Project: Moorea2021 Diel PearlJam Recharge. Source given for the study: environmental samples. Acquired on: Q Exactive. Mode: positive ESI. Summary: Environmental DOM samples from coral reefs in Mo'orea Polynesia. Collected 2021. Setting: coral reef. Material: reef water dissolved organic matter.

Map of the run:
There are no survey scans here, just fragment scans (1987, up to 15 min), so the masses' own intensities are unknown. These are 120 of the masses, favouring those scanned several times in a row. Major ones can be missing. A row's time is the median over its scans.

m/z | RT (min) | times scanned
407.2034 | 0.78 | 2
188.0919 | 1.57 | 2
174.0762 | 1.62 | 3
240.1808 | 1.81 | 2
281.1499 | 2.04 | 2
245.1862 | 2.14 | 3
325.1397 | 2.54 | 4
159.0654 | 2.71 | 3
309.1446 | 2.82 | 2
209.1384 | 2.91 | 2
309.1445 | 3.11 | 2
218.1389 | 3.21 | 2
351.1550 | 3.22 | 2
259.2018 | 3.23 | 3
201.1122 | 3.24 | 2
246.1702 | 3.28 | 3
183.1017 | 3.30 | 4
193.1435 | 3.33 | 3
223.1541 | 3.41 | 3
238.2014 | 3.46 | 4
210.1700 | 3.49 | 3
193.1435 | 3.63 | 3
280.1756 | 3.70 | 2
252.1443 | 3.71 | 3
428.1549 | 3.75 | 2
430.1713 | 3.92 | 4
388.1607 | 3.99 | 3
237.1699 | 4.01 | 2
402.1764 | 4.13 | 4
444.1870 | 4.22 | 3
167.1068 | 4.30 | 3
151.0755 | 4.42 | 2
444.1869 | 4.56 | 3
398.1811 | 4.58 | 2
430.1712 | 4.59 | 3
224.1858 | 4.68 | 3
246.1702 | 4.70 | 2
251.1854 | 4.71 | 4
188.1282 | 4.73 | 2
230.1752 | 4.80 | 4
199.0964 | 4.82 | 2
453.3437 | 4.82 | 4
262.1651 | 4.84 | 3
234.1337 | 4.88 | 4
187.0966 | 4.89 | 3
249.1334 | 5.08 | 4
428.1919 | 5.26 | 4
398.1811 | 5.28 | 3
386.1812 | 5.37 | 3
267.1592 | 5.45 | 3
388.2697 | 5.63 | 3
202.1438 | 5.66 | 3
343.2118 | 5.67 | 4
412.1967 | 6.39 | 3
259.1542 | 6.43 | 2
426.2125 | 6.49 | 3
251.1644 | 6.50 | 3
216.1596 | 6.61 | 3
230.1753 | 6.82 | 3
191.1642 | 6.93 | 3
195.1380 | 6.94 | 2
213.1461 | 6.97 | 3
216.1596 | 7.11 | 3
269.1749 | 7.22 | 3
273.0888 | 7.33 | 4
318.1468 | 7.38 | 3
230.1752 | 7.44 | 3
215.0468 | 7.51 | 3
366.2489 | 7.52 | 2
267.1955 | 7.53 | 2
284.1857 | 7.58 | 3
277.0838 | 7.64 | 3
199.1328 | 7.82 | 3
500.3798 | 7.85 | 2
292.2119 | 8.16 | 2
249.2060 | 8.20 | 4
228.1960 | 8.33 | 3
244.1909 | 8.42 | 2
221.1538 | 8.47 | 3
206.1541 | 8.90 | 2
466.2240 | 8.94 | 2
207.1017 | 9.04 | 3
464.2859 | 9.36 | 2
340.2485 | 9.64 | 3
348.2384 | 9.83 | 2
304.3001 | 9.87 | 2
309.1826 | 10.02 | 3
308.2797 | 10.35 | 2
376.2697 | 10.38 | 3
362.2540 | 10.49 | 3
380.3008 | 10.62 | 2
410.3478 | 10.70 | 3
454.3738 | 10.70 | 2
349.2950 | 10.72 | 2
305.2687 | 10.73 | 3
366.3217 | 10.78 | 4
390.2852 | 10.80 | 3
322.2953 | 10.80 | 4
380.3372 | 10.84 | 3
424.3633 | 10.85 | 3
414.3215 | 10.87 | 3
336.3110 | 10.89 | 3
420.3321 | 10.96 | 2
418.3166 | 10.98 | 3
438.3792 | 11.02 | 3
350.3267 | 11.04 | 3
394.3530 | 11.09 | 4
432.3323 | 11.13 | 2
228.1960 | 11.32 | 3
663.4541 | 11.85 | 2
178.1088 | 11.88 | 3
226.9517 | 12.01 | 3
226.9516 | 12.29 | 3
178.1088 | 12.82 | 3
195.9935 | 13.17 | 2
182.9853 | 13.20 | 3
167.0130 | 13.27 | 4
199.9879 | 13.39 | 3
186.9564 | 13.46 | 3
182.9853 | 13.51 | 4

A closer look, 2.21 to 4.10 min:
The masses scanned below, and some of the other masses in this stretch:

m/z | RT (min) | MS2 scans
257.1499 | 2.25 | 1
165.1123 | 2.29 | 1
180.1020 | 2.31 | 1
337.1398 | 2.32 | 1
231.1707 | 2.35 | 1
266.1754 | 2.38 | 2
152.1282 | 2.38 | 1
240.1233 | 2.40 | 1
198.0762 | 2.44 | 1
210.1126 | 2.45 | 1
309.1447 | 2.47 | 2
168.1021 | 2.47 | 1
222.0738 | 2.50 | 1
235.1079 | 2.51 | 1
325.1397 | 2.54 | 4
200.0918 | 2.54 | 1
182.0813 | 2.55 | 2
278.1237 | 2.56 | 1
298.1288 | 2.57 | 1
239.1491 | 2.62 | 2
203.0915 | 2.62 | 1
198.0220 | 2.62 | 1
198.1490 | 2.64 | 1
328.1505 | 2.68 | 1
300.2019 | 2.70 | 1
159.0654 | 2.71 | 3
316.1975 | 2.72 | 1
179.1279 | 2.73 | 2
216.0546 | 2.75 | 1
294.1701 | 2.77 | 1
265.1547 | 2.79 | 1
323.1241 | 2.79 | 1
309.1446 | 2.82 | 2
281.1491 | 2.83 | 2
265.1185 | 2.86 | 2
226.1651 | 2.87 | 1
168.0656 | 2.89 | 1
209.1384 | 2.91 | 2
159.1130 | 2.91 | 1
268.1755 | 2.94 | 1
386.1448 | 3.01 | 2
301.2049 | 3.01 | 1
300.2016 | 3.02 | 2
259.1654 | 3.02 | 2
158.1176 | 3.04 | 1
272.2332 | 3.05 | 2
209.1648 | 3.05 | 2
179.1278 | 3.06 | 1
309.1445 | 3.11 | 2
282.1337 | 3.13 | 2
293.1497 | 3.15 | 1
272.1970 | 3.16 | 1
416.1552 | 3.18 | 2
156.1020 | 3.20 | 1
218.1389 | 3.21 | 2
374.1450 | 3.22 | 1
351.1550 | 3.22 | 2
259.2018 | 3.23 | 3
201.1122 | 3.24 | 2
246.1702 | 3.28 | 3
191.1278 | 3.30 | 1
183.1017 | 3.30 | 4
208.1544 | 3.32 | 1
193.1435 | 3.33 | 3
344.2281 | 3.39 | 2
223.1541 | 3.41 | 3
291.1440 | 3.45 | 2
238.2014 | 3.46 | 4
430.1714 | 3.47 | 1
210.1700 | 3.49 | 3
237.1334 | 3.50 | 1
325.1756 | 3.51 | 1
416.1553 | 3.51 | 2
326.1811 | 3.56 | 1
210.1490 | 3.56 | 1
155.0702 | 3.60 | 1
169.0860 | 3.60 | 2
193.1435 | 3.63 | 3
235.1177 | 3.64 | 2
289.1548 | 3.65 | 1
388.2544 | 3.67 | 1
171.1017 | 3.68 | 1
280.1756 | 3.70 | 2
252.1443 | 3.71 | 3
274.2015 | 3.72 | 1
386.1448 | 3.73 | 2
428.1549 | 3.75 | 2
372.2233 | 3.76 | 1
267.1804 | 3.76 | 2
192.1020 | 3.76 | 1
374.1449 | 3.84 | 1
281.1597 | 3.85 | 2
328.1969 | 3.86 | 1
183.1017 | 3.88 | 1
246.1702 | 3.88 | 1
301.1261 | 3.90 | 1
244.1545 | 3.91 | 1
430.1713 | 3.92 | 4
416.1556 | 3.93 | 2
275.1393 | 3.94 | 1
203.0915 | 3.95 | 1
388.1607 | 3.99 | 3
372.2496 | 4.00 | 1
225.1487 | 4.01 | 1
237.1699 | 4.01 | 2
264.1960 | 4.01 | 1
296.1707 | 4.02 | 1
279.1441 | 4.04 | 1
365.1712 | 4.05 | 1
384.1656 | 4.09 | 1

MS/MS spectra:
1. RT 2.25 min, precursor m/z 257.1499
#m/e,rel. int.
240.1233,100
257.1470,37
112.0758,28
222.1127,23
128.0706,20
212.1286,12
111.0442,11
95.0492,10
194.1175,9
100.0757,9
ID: Composition C12H21N2O4+; not identified further. Confidence 0.99.
Fragment ions: 257.1470: precursor; 240.1233: C12H18NO4+ (loss of NH3); 222.1127: C12H16NO3+ (loss of H2O + NH3); 212.1286: C11H18NO3+ (loss of CH3NO); 194.1175: C11H16NO2+ (loss of CH5NO2); 128.0706: C6H10NO2+ (loss of C6H11NO2); 112.0758: C6H10NO+ (loss of C6H11NO3); 111.0442: C6H7O2+ (loss of C6H14N2O2); 100.0757: C5H10NO+ (loss of C7H11NO3); 95.0492: C6H7O+ (loss of C6H14N2O3)

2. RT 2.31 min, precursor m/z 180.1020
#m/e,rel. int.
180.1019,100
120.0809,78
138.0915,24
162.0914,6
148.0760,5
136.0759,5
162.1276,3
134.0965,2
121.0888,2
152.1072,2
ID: Composition C10H14NO2+; not identified further. Confidence 1.00.
Fragment ions: 180.1019: precursor; 162.0914: C10H12NO+ (loss of H2O); 148.0760: C9H10NO+ (loss of CH4O); 138.0915: C8H12NO+ (loss of C2H2O); 136.0759: C8H10NO+ (loss of C2H4O); 120.0809: C8H10N+ (loss of C2H4O2)

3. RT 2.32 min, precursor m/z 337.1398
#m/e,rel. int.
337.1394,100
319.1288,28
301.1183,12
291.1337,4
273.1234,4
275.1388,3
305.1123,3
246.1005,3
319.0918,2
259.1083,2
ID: Likely formula C16H20N2O6 ([M+H]+, ion C16H21N2O6+). Confidence 0.77.
Fragment ions: 337.1394: precursor; 319.1288: C16H19N2O5+ (loss of H2O); 301.1183: C16H17N2O4+ (loss of 2 H2O); 291.1337: C15H19N2O4+ (loss of CH2O2); 275.1388: C15H19N2O3+ (loss of CH2O3); 273.1234: C15H17N2O3+ (loss of CH2O2 + H2O); 259.1083: C14H15N2O3+ (loss of C2H6O3)

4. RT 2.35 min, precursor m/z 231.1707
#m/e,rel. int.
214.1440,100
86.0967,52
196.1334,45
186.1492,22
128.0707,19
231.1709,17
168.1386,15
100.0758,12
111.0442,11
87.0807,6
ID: Likely formula C11H22N2O3 ([M+H]+, ion C11H23N2O3+). Confidence 0.73. Likely class: Fatty Acyls.
Fragment ions: 231.1709: precursor; 214.1440: C11H20NO3+ (loss of NH3); 196.1334: C11H18NO2+ (loss of H2O + NH3); 186.1492: C10H20NO2+ (loss of CH3NO); 168.1386: C10H18NO+ (loss of CH5NO2); 128.0707: C6H10NO2+ (loss of C5H13NO); 111.0442: C6H7O2+; 100.0758: C5H10NO+ (loss of C6H13NO2); 87.0807: C5H11O+ (loss of C6H12N2O2); 86.0967: C5H12N+ (loss of C6H11NO3)
Ranked candidates for C11H22N2O3 [M+H]+: NC(=O)CCCCC(=O)NCCCCCO (in silico): 14%; something else: 86%

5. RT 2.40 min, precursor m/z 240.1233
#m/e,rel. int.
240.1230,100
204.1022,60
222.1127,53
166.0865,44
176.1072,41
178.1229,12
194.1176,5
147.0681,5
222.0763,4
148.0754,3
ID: Likely formula C12H17NO4 ([M+H]+, ion C12H18NO4+). Confidence 0.97.
Fragment ions: 240.1230: precursor; 222.1127: C12H16NO3+ (loss of H2O); 204.1022: C12H14NO2+ (loss of 2 H2O); 194.1176: C11H16NO2+ (loss of CH2O2); 178.1229: C11H16NO+ (loss of CH2O3); 176.1072: C11H14NO+ (loss of CH2O2 + H2O); 166.0865: C9H12NO2+ (loss of C3H6O2); 148.0754: C9H10NO+ (loss of C3H8O3)

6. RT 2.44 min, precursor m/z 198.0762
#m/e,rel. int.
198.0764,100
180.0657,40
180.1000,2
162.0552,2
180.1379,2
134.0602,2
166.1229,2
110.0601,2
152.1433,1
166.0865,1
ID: Composition C9H12NO4+; not identified further. Confidence 1.00.
Fragment ions: 198.0764: precursor; 180.0657: C9H10NO3+ (loss of H2O); 162.0552: C9H8NO2+ (loss of 2 H2O); 134.0602: C8H8NO+ (loss of CH2O2 + H2O)

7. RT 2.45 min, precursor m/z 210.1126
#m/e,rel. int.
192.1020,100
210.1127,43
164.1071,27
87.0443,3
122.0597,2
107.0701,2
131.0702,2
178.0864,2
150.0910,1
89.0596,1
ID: Likely formula C11H15NO3 ([M+H]+, ion C11H16NO3+). Confidence 0.95.
Fragment ions: 210.1127: precursor; 192.1020: C11H14NO2+ (loss of H2O); 164.1071: C10H14NO+ (loss of CH2O2)
Ranked candidates for C11H15NO3 [M+H]+: C=CC1C(O)OC=C2C(=O)N(C)CCC21: 12%; 1-methyl-2-oxo-1-azaspiro[4.5]dec-6-ene-9-carboxylic acid, CN1C(=O)CCC12C=CCC(C(=O)O)C2: 5%; something else: 83%

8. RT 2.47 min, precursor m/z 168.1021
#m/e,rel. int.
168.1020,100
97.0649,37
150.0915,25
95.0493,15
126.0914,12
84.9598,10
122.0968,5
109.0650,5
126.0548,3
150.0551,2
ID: Composition C9H14NO2+; not identified further. Confidence 1.00.
Fragment ions: 168.1020: precursor; 150.0915: C9H12NO+ (loss of H2O); 126.0914: C7H12NO+ (loss of C2H2O); 126.0548: C6H8NO2+ (loss of C3H6); 122.0968: C8H12N+ (loss of CH2O2); 109.0650: C7H9O+ (loss of C2H5NO); 97.0649: C6H9O+ (loss of C3H5NO); 95.0493: C6H7O+ (loss of C3H7NO)

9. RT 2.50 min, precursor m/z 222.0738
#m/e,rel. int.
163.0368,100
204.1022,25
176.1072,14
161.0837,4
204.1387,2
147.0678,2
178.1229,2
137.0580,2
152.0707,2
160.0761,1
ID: Tentative composition C9H13NNaO4+. Confidence 0.67.
Fragment ions: 163.0368: C7H8NaO3+ (loss of C2H5NO)

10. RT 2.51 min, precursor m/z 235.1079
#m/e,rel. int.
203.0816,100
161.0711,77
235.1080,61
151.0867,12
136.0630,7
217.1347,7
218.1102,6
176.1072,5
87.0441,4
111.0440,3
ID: Composition C12H15N2O3+; not identified further. Confidence 1.00.
Fragment ions: 235.1080: precursor; 203.0816: C11H11N2O2+ (loss of CH4O); 176.1072: C11H14NO+ (loss of CHNO2); 161.0711: C9H9N2O+ (loss of C3H6O2); 151.0867: C8H11N2O+ (loss of C4H4O2); 87.0441: C4H7O2+ (loss of C8H8N2O)

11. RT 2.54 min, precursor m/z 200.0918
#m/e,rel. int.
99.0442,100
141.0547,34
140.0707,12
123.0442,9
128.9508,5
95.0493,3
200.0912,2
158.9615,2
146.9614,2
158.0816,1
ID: Composition C9H14NO4+; not identified further. Confidence 1.00.
Fragment ions: 200.0912: precursor; 141.0547: C7H9O3+ (loss of C2H5NO); 140.0707: C7H10NO2+ (loss of C2H4O2); 123.0442: C7H7O2+ (loss of C2H7NO2); 99.0442: C5H7O2+ (loss of C4H7NO2)

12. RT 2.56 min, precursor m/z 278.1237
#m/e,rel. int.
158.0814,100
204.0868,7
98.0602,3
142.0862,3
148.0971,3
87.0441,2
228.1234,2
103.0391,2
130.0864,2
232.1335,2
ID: Likely formula C11H19NO7 ([M+H]+, ion C11H20NO7+). Confidence 0.97. Likely class: Carboxylic acids and derivatives.
Fragment ions: 204.0868: C8H14NO5+ (loss of C3H6O2); 158.0814: C7H12NO3+ (loss of C4H8O4)

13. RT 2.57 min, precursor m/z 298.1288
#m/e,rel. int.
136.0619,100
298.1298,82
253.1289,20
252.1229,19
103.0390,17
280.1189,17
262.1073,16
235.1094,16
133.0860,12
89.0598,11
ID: Tentative composition C14H20NO6+.

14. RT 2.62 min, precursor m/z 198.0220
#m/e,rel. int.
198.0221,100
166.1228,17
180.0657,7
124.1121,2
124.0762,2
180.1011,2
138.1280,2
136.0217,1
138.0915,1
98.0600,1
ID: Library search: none. No formula scored well.

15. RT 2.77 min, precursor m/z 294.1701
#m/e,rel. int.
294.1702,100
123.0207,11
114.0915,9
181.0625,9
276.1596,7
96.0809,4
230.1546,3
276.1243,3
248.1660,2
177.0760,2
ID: Composition C16H24NO4+; not identified further.

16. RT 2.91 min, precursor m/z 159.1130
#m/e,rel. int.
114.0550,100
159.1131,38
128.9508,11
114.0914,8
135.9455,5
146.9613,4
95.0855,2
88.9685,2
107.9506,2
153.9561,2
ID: Likely formula C7H14N2O2 ([M+H]+, ion C7H15N2O2+). Confidence 0.85.
Fragment ions: 159.1131: precursor; 114.0914: C6H12NO+ (loss of CH3NO); 114.0550: C5H8NO2+ (loss of C2H7N)

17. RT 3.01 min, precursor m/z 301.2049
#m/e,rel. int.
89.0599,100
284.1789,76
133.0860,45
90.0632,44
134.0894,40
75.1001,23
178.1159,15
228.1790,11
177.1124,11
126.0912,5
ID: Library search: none. No formula scored well. Neutral losses: NH3 to 284.1789. Small ions: 89.0599 C4H9O2+. Commonly read as 89.0599 (polyethylene glycol unit), though other structures fit.

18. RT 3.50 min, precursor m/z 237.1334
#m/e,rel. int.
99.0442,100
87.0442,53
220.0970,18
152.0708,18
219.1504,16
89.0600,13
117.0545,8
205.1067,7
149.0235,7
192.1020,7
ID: Likely formula C10H20O6 ([M+H]+, ion C10H21O6+). A better scan would help confirm this. Confidence 0.93.
Fragment ions: 205.1067: C9H17O5+ (loss of CH4O); 117.0545: C5H9O3+ (loss of C5H12O3); 99.0442: C5H7O2+; 89.0600: C4H9O2+ (loss of C6H12O4); 87.0442: C4H7O2+ (loss of C6H14O4)
Ranked candidates for C10H20O6 [M+H]+: 2-[2-[2-(2-hydroxyethoxy)ethoxy]ethoxy]ethyl acetate, CC(=O)OCCOCCOCCOCCO (in silico): 16%; something else: 84%

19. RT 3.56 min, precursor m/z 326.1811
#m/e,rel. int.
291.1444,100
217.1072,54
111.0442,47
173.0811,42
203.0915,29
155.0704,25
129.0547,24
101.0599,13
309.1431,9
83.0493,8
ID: Likely formula C13H24O8 ([M+NH4]+, ion C13H28NO8+). Confidence 1.00.
Fragment ions: 291.1444: C13H23O7+ (loss of H2O + NH3); 217.1072: C10H17O5+; 173.0811: C8H13O4+; 155.0704: C8H11O3+; 129.0547: C6H9O3+; 111.0442: C6H7O2+; 101.0599: C5H9O2+; 83.0493: C5H7O+
Ranked candidates for C13H24O8 [M+NH4]+: O=C(CCCCC(=O)OCC(O)CO)OCCOCCO: 10%; something else: 90%

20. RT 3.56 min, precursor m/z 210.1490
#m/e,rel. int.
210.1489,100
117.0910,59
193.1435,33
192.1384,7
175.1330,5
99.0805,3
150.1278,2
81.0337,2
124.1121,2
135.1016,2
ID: Composition C12H20NO2+; not identified further. Confidence 0.99.
Fragment ions: 210.1489: precursor; 192.1384: C12H18NO+ (loss of H2O); 150.1278: C10H16N+ (loss of C2H4O2); 117.0910: C6H13O2+ (loss of C6H7N); 99.0805: C6H11O+ (loss of C6H9NO)

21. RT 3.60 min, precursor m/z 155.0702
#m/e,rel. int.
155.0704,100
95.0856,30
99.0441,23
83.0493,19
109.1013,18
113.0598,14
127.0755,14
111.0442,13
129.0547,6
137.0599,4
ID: Composition C8H11O3+; not identified further. Confidence 0.99.
Fragment ions: 155.0704: precursor; 137.0599: C8H9O2+ (loss of H2O); 129.0547: C6H9O3+ (loss of C2H2); 127.0755: C7H11O2+ (loss of CO); 113.0598: C6H9O2+ (loss of C2H2O); 111.0442: C6H7O2+ (loss of C2H4O); 99.0441: C5H7O2+ (loss of C3H4O); 83.0493: C5H7O+ (loss of C3H4O2)

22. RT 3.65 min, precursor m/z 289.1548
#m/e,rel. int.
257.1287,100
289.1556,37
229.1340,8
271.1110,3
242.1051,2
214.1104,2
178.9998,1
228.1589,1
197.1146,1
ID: Tentatively COC(=O)c1ccc(C)cc1C1=NC(C)(C(C)C)C(=O)N1 (C16H20N2O3, [M+H]+). Confidence 0.62.
Fragment ions: 289.1556: precursor; 257.1287: C15H17N2O2+ (loss of CH4O); 229.1340: C14H17N2O+ (loss of C2H4O2)
Ranked candidates for C16H20N2O3 [M+H]+: COC(=O)c1ccc(C)cc1C1=NC(C)(C(C)C)C(=O)N1: 62%; Imazamethabenz methyl (meta), COC(=O)c1cc(C)ccc1C1=NC(C)(C(C)C)C(=O)N1: 16%; Rollipyrrole, C=CC1=C(C)C(=O)NC1(C=C1NC(=O)C(CC)=C1C)OC: 6%; CCC1=C(C)C(=O)NC1=Cc1[nH]c(C)c(C(=O)OC)c1C: 4%; something else: 12%

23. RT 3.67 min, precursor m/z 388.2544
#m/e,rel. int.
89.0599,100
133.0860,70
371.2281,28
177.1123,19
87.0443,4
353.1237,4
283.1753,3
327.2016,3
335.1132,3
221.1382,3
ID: Octaethylene glycol, OCCOCCOCCOCCOCCOCCOCCOCCO; C16H34O9, [M+NH4]+. No standard was run. Confidence 0.91. Likely class: Organooxygen compounds.
Fragment ions: 371.2281: C16H35O9+ (loss of NH3); 177.1123: C8H17O4+; 133.0860: C6H13O3+; 89.0599: C4H9O2+
Ranked candidates for C16H34O9 [M+NH4]+: Octaethylene glycol, OCCOCCOCCOCCOCCOCCOCCOCCO: 91%; something else: 9%

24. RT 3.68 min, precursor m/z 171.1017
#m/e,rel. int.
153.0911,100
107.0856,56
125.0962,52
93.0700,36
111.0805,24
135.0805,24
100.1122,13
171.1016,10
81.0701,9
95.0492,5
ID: Likely formula C9H14O3 ([M+H]+, ion C9H15O3+). Confidence 0.94.
Fragment ions: 171.1016: precursor; 153.0911: C9H13O2+ (loss of H2O); 135.0805: C9H11O+ (loss of 2 H2O); 125.0962: C8H13O+ (loss of CH2O2); 111.0805: C7H11O+ (loss of C2H4O2); 107.0856: C8H11+ (loss of CH2O2 + H2O); 95.0492: C6H7O+ (loss of C3H8O2); 93.0700: C7H9+ (loss of C2H6O3); 81.0701: C6H9+ (loss of C3H6O3)
Ranked candidates for C9H14O3 [M+H]+: 5-(4-oxopentyl)oxolan-2-one, CC(=O)CCCC1CCC(=O)O1: 29%; 6-(3-oxobutyl)oxan-2-one, CC(=O)CCC1CCCC(=O)O1: 8%; something else: 63%

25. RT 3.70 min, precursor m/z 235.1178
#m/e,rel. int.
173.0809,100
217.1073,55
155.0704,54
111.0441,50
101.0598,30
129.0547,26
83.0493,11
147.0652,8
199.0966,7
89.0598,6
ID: Tentatively 6-[2-(2-hydroxyethoxy)ethoxy]-6-oxohexanoic acid, O=C(O)CCCCC(=O)OCCOCCO (C10H18O6, [M+H]+). Confidence 0.53. Likely class: Hydroxy acids and derivatives.
Fragment ions: 217.1073: C10H17O5+ (loss of H2O); 199.0966: C10H15O4+ (loss of 2 H2O); 173.0809: C8H13O4+ (loss of C2H6O2); 155.0704: C8H11O3+; 147.0652: C6H11O4+ (loss of C4H8O2); 129.0547: C6H9O3+ (loss of C4H10O3); 111.0441: C6H7O2+; 101.0598: C5H9O2+ (loss of C5H10O4); 89.0598: C4H9O2+ (loss of C6H10O4); 83.0493: C5H7O+ (loss of C5H12O5)
Ranked candidates for C10H18O6 [M+H]+: 6-[2-(2-hydroxyethoxy)ethoxy]-6-oxohexanoic acid, O=C(O)CCCCC(=O)OCCOCCO: 53%; bis(2-hydroxyethyl) hexanedioate, O=C(CCCCC(=O)OCCO)OCCO: 18%; something else: 29%

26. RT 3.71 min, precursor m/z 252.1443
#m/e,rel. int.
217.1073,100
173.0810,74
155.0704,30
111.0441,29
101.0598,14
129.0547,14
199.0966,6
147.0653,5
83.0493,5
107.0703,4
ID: Appears at about the same time as scan 25, and together they fit one molecule, C10H18O6, as [M+H]+ there and [M+NH4]+ here. So this ion is probably C10H22NO6+.
Fragment ions: 217.1073: C10H17O5+ (loss of H2O + NH3); 199.0966: C10H15O4+ (loss of 2 H2O + NH3); 173.0810: C8H13O4+; 155.0704: C8H11O3+; 147.0653: C6H11O4+ (loss of C4H11NO2); 129.0547: C6H9O3+; 111.0441: C6H7O2+; 107.0703: C4H11O3+ (loss of C6H11NO3); 101.0598: C5H9O2+ (loss of C5H13NO4); 83.0493: C5H7O+

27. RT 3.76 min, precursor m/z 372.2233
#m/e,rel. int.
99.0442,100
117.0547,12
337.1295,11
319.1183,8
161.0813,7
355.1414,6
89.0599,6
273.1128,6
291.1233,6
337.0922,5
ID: Likely formula C15H30O9 ([M+NH4]+, ion C15H34NO9+). Confidence 0.98.
Fragment ions: 161.0813: C7H13O4+; 117.0547: C5H9O3+; 99.0442: C5H7O2+; 89.0599: C4H9O2+

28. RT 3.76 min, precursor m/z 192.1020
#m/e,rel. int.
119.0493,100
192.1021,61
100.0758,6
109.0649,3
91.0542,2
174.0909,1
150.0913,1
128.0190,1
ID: Composition C11H14NO2+; not identified further. Confidence 1.00.
Fragment ions: 192.1021: precursor; 119.0493: C8H7O+ (loss of C3H7NO); 100.0758: C5H10NO+ (loss of C6H4O)

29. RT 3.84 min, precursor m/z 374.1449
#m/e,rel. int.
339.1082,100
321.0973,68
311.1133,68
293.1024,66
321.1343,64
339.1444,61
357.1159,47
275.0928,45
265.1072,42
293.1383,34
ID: Likely formula C16H20O9 ([M+NH4]+, ion C16H24NO9+). Confidence 0.99.
Fragment ions: 339.1082: C16H19O8+ (loss of H2O + NH3); 321.0973: C16H17O7+ (loss of 2 H2O + NH3); 311.1133: C15H19O7+ (loss of CH5NO2); 293.1024: C15H17O6+; 265.1072: C14H17O5+ (loss of C2H7NO4)

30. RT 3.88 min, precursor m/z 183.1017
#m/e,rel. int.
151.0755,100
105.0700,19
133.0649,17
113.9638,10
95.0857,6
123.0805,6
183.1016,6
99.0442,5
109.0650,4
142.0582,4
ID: Level 3: related to the [M+H]+ ion of Ginkgotoxin, COCc1c(CO)cnc(C)c1O, with +CH -N (-0.9952 Da). Ion C10H15O3+, neutral C10H14O3. The scaffold is a hypothesis.
Fragment ions: 183.1016: precursor; 151.0755: C9H11O2+ (loss of CH4O); 133.0649: C9H9O+; 123.0805: C8H11O+ (loss of C2H4O2); 105.0700: C8H9+ (loss of C2H6O3); 95.0857: C7H11+ (loss of C3H4O3)

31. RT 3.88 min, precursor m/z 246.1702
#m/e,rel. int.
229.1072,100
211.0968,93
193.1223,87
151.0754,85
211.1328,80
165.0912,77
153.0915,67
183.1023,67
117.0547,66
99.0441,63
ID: Tentative composition C12H24NO4+. Confidence 0.79.
Fragment ions: 211.1328: C12H19O3+ (loss of H2O + NH3); 193.1223: C12H17O2+ (loss of 2 H2O + NH3); 183.1023: C10H15O3+; 165.0912: C10H13O2+; 153.0915: C9H13O2+; 151.0754: C9H11O2+; 117.0547: C5H9O3+ (loss of C7H15NO); 99.0441: C5H7O2+ (loss of C7H17NO2)

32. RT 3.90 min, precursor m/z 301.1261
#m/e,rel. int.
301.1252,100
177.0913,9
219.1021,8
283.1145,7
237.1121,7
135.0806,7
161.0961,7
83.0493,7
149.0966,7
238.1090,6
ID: Likely formula C12H22O7 ([M+Na]+, ion C12H22NaO7+). This ion alone may not settle the call. Confidence 0.92.
Fragment ions: 301.1252: precursor; 177.0913: C11H13O2+; 161.0961: C11H13O+; 149.0966: C10H13O+; 135.0806: C9H11O+; 83.0493: C5H7O+

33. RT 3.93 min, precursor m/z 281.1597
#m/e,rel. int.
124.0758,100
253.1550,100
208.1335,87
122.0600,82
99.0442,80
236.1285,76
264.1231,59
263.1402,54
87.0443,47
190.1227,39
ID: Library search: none. No formula scored well. Small ions: 124.0758 C7H10NO+, 122.0600 C7H8NO+, 87.0443 C4H7O2+.

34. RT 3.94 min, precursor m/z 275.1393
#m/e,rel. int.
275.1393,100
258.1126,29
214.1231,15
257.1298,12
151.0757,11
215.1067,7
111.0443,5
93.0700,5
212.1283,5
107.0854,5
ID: Composition C15H19N2O3+; not identified further. Confidence 0.98.
Fragment ions: 275.1393: precursor; 258.1126: C15H16NO3+ (loss of NH3); 215.1067: C14H15O2+ (loss of CH4N2O); 214.1231: C14H16NO+ (loss of CH3NO2); 151.0757: C9H11O2+ (loss of C6H8N2O); 111.0443: C6H7O2+ (loss of C9H12N2O); 107.0854: C8H11+ (loss of C7H8N2O3); 93.0700: C7H9+ (loss of C8H10N2O3)

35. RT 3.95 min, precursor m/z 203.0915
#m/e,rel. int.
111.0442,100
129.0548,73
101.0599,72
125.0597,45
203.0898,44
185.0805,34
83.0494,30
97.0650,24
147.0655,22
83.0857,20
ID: Likely formula C9H14O5 ([M+H]+, ion C9H15O5+). Confidence 0.85.
Fragment ions: 203.0898: precursor; 185.0805: C9H13O4+ (loss of H2O); 147.0655: C6H11O4+ (loss of C3H4O); 129.0548: C6H9O3+ (loss of C3H6O2); 125.0597: C7H9O2+ (loss of C2H6O3); 111.0442: C6H7O2+ (loss of C3H8O3); 101.0599: C5H9O2+ (loss of C4H6O3); 97.0650: C6H9O+ (loss of C3H6O4); 83.0857: C6H11+ (loss of C3H4O5); 83.0494: C5H7O+ (loss of C4H8O4)

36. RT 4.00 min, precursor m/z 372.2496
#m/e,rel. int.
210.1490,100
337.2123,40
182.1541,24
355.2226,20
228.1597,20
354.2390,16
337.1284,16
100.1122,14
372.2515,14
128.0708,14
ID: Likely formula C18H33N3O5 ([M+H]+, ion C18H34N3O5+). Confidence 0.83.
Fragment ions: 372.2515: precursor; 355.2226: C18H31N2O5+ (loss of NH3); 354.2390: C18H32N3O4+ (loss of H2O); 337.2123: C18H29N2O4+ (loss of H2O + NH3); 228.1597: C12H22NO3+ (loss of C6H12N2O2); 210.1490: C12H20NO2+ (loss of C6H14N2O3); 182.1541: C11H20NO+ (loss of C7H14N2O4); 128.0708: C6H10NO2+; 100.1122: C6H14N+

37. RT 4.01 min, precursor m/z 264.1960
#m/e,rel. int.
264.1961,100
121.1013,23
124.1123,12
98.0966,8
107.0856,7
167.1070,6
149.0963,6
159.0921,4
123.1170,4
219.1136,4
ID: Composition C16H26NO2+; not identified further. Confidence 0.99.
Fragment ions: 264.1961: precursor; 167.1070: C10H15O2+ (loss of C6H11N); 149.0963: C10H13O+ (loss of C6H13NO); 124.1123: C8H14N+ (loss of C8H12O2); 123.1170: C9H15+ (loss of C7H11NO2); 121.1013: C9H13+ (loss of C7H13NO2); 107.0856: C8H11+ (loss of C8H15NO2); 98.0966: C6H12N+ (loss of C10H14O2)

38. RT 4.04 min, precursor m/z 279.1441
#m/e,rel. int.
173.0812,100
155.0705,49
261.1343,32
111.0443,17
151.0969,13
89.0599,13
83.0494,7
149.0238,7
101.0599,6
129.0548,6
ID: Composition C12H23O7+; not identified further. Confidence 1.00.
Fragment ions: 261.1343: C12H21O6+ (loss of H2O); 173.0812: C8H13O4+ (loss of C4H10O3); 151.0969: C6H15O4+ (loss of C6H8O3); 149.0238: C8H5O3+; 129.0548: C6H9O3+ (loss of C6H14O4); 111.0443: C6H7O2+; 101.0599: C5H9O2+ (loss of C7H14O5); 89.0599: C4H9O2+ (loss of C8H14O5); 83.0494: C5H7O+ (loss of C7H16O6)

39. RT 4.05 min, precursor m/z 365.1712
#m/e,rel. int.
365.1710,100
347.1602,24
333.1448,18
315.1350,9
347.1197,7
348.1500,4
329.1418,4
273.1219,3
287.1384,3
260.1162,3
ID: Likely formula C18H24N2O6 ([M+H]+, ion C18H25N2O6+). Confidence 0.83.
Fragment ions: 365.1710: precursor; 347.1602: C18H23N2O5+ (loss of H2O); 333.1448: C17H21N2O5+ (loss of CH4O); 315.1350: C17H19N2O4+; 287.1384: C16H19N2O3+ (loss of C2H6O3); 273.1219: C12H19NO6+•; 260.1162: C14H16N2O3+•

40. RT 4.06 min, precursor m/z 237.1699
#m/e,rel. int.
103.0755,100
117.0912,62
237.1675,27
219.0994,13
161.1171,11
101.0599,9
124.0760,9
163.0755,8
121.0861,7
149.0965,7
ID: Likely formula C11H24O5 ([M+H]+, ion C11H25O5+). Confidence 0.96. Likely class: Organooxygen compounds.
Fragment ions: 237.1675: precursor; 161.1171: C8H17O3+ (loss of C3H8O2); 149.0965: C10H13O+; 121.0861: C5H13O3+ (loss of C6H12O2); 117.0912: C6H13O2+ (loss of C5H12O3); 103.0755: C5H11O2+ (loss of C6H14O3); 101.0599: C5H9O2+

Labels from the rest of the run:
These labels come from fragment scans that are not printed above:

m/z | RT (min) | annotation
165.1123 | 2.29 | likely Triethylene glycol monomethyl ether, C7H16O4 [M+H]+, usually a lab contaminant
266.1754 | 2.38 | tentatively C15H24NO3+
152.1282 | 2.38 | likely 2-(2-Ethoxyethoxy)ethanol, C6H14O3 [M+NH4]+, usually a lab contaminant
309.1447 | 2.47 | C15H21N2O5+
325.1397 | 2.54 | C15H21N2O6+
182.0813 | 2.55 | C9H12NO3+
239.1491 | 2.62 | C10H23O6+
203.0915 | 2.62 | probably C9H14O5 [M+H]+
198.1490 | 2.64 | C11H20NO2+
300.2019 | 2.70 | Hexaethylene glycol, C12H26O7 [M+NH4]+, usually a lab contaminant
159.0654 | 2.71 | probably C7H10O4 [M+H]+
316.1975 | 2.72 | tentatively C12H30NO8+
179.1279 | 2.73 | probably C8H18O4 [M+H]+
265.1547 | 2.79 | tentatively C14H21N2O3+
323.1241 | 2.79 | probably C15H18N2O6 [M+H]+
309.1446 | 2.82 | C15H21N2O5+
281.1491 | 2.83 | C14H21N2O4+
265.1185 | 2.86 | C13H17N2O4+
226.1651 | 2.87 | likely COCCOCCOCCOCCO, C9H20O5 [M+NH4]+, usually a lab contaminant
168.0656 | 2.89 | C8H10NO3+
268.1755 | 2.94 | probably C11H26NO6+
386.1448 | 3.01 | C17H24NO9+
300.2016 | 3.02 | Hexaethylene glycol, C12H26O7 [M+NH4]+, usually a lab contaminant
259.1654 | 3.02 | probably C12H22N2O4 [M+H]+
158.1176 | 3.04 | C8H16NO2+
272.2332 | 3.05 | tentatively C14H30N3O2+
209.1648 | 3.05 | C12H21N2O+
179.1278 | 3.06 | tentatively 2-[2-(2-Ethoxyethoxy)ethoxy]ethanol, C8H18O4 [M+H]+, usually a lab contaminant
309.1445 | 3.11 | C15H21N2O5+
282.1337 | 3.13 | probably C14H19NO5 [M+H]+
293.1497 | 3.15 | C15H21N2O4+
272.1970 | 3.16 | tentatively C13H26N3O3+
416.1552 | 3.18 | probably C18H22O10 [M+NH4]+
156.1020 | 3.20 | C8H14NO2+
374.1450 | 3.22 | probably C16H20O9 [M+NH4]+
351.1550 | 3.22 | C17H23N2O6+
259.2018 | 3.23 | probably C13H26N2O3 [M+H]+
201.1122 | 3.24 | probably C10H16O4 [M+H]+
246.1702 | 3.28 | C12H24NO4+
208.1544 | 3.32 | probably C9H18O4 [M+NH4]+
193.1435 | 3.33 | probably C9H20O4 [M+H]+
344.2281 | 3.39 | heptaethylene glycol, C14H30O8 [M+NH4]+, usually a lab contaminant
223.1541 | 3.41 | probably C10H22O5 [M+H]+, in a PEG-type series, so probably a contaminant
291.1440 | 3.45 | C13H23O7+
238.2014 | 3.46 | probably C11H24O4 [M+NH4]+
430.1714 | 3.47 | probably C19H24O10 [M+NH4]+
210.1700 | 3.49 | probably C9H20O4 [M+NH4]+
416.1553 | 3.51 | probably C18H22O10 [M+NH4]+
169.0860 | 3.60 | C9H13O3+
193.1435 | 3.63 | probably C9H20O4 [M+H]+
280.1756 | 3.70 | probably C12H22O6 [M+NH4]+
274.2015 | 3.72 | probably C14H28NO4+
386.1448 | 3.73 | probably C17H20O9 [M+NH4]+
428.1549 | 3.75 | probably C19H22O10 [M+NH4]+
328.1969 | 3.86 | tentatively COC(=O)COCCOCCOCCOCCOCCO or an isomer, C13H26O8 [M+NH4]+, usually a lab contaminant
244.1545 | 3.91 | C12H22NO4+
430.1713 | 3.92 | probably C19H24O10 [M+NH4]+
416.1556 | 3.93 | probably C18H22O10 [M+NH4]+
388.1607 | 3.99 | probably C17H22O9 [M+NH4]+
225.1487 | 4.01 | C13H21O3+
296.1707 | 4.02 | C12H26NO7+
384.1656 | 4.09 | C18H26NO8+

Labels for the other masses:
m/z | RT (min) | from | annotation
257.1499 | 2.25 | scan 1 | C12H21N2O4+
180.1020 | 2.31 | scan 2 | C10H14NO2+
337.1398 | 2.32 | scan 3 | probably C16H20N2O6 [M+H]+
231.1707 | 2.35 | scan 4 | probably C11H22N2O3 [M+H]+
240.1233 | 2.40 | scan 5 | probably C12H17NO4 [M+H]+
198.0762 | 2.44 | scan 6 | C9H12NO4+
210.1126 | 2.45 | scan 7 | probably C11H15NO3 [M+H]+
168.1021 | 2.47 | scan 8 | C9H14NO2+
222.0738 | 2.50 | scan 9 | tentatively C9H13NNaO4+
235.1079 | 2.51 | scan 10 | C12H15N2O3+
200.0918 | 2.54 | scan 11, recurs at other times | C9H14NO4+ (perhaps background, or a peak's tail)
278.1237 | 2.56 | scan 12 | probably C11H19NO7 [M+H]+
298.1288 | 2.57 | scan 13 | tentatively C14H20NO6+
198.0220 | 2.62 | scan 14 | unknown
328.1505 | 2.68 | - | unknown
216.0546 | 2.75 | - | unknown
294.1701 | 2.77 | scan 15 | probably C16H24NO4+
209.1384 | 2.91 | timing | probably [M+H]+ of the molecule that gives 226.1651 (likely COCCOCCOCCOCCO), usually a lab contaminant
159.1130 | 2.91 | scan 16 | probably C7H14N2O2 [M+H]+
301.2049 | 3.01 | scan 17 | unknown
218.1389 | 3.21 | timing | probably [M+NH4]+ of the molecule that gives 201.1122 (C10H16O4)
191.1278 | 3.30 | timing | probably [M+H]+ of the molecule that gives 208.1544 (C9H18O4)
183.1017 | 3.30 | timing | probably [M+H-H2O]+ of the molecule that gives 201.1122 (C10H16O4)
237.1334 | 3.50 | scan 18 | probably C10H20O6 [M+H]+
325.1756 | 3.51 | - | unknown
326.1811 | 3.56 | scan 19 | probably C13H24O8 [M+NH4]+
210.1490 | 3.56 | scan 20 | C12H20NO2+
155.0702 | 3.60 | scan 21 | C8H11O3+
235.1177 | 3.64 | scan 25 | tentatively 6-[2-(2-hydroxyethoxy)ethoxy]-6-oxohexanoic acid, C10H18O6 [M+H]+, usually a lab contaminant
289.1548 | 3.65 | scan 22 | tentatively COC(=O)c1ccc(C)cc1C1=NC(C)(C(C)C)C(=O)N1, C16H20N2O3 [M+H]+
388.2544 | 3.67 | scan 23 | Octaethylene glycol, C16H34O9 [M+NH4]+, usually a lab contaminant
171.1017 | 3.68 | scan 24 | probably C9H14O3 [M+H]+
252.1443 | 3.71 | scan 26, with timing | probably [M+NH4]+ of the molecule that gives 235.1177 (C10H18O6), usually a lab contaminant
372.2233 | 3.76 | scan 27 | probably C15H30O9 [M+NH4]+, in a PEG-type series, so probably a contaminant
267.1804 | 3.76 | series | likely a PEG-type polymer or detergent, one of a series with steps of C2H4O
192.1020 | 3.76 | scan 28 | C11H14NO2+
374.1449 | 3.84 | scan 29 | probably C16H20O9 [M+NH4]+
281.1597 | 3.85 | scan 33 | unknown
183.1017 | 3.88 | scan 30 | probably C10H14O3 [M+H]+
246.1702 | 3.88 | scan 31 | tentatively C12H24NO4+
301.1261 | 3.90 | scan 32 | probably C12H22O7 [M+Na]+
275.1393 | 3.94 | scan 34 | C15H19N2O3+
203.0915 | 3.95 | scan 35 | probably C9H14O5 [M+H]+
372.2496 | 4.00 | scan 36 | probably C18H33N3O5 [M+H]+
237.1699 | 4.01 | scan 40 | probably C11H24O5 [M+H]+
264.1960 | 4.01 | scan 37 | C16H26NO2+
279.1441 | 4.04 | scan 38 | C12H23O7+
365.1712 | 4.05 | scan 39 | probably C18H24N2O6 [M+H]+

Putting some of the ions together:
- At 2.87 min, 2 masses probably come from one molecule, likely COCCOCCOCCOCCO (C9H20O5), usually a lab contaminant: 226.1651 [M+NH4]+ and 209.1384 [M+H]+.
- At 3.24 min, 3 masses probably come from one molecule, C10H16O4: 201.1122 [M+H]+, 218.1389 [M+NH4]+ and 183.1017 [M+H-H2O]+.
- At 3.32 min, 2 masses probably come from one molecule, C9H18O4: 208.1544 [M+NH4]+ and 191.1278 [M+H]+.
- At 3.64 min, 2 masses probably come from one molecule, tentatively 6-[2-(2-hydroxyethoxy)ethoxy]-6-oxohexanoic acid (C10H18O6), usually a lab contaminant: 235.1177 [M+H]+ and 252.1443 [M+NH4]+.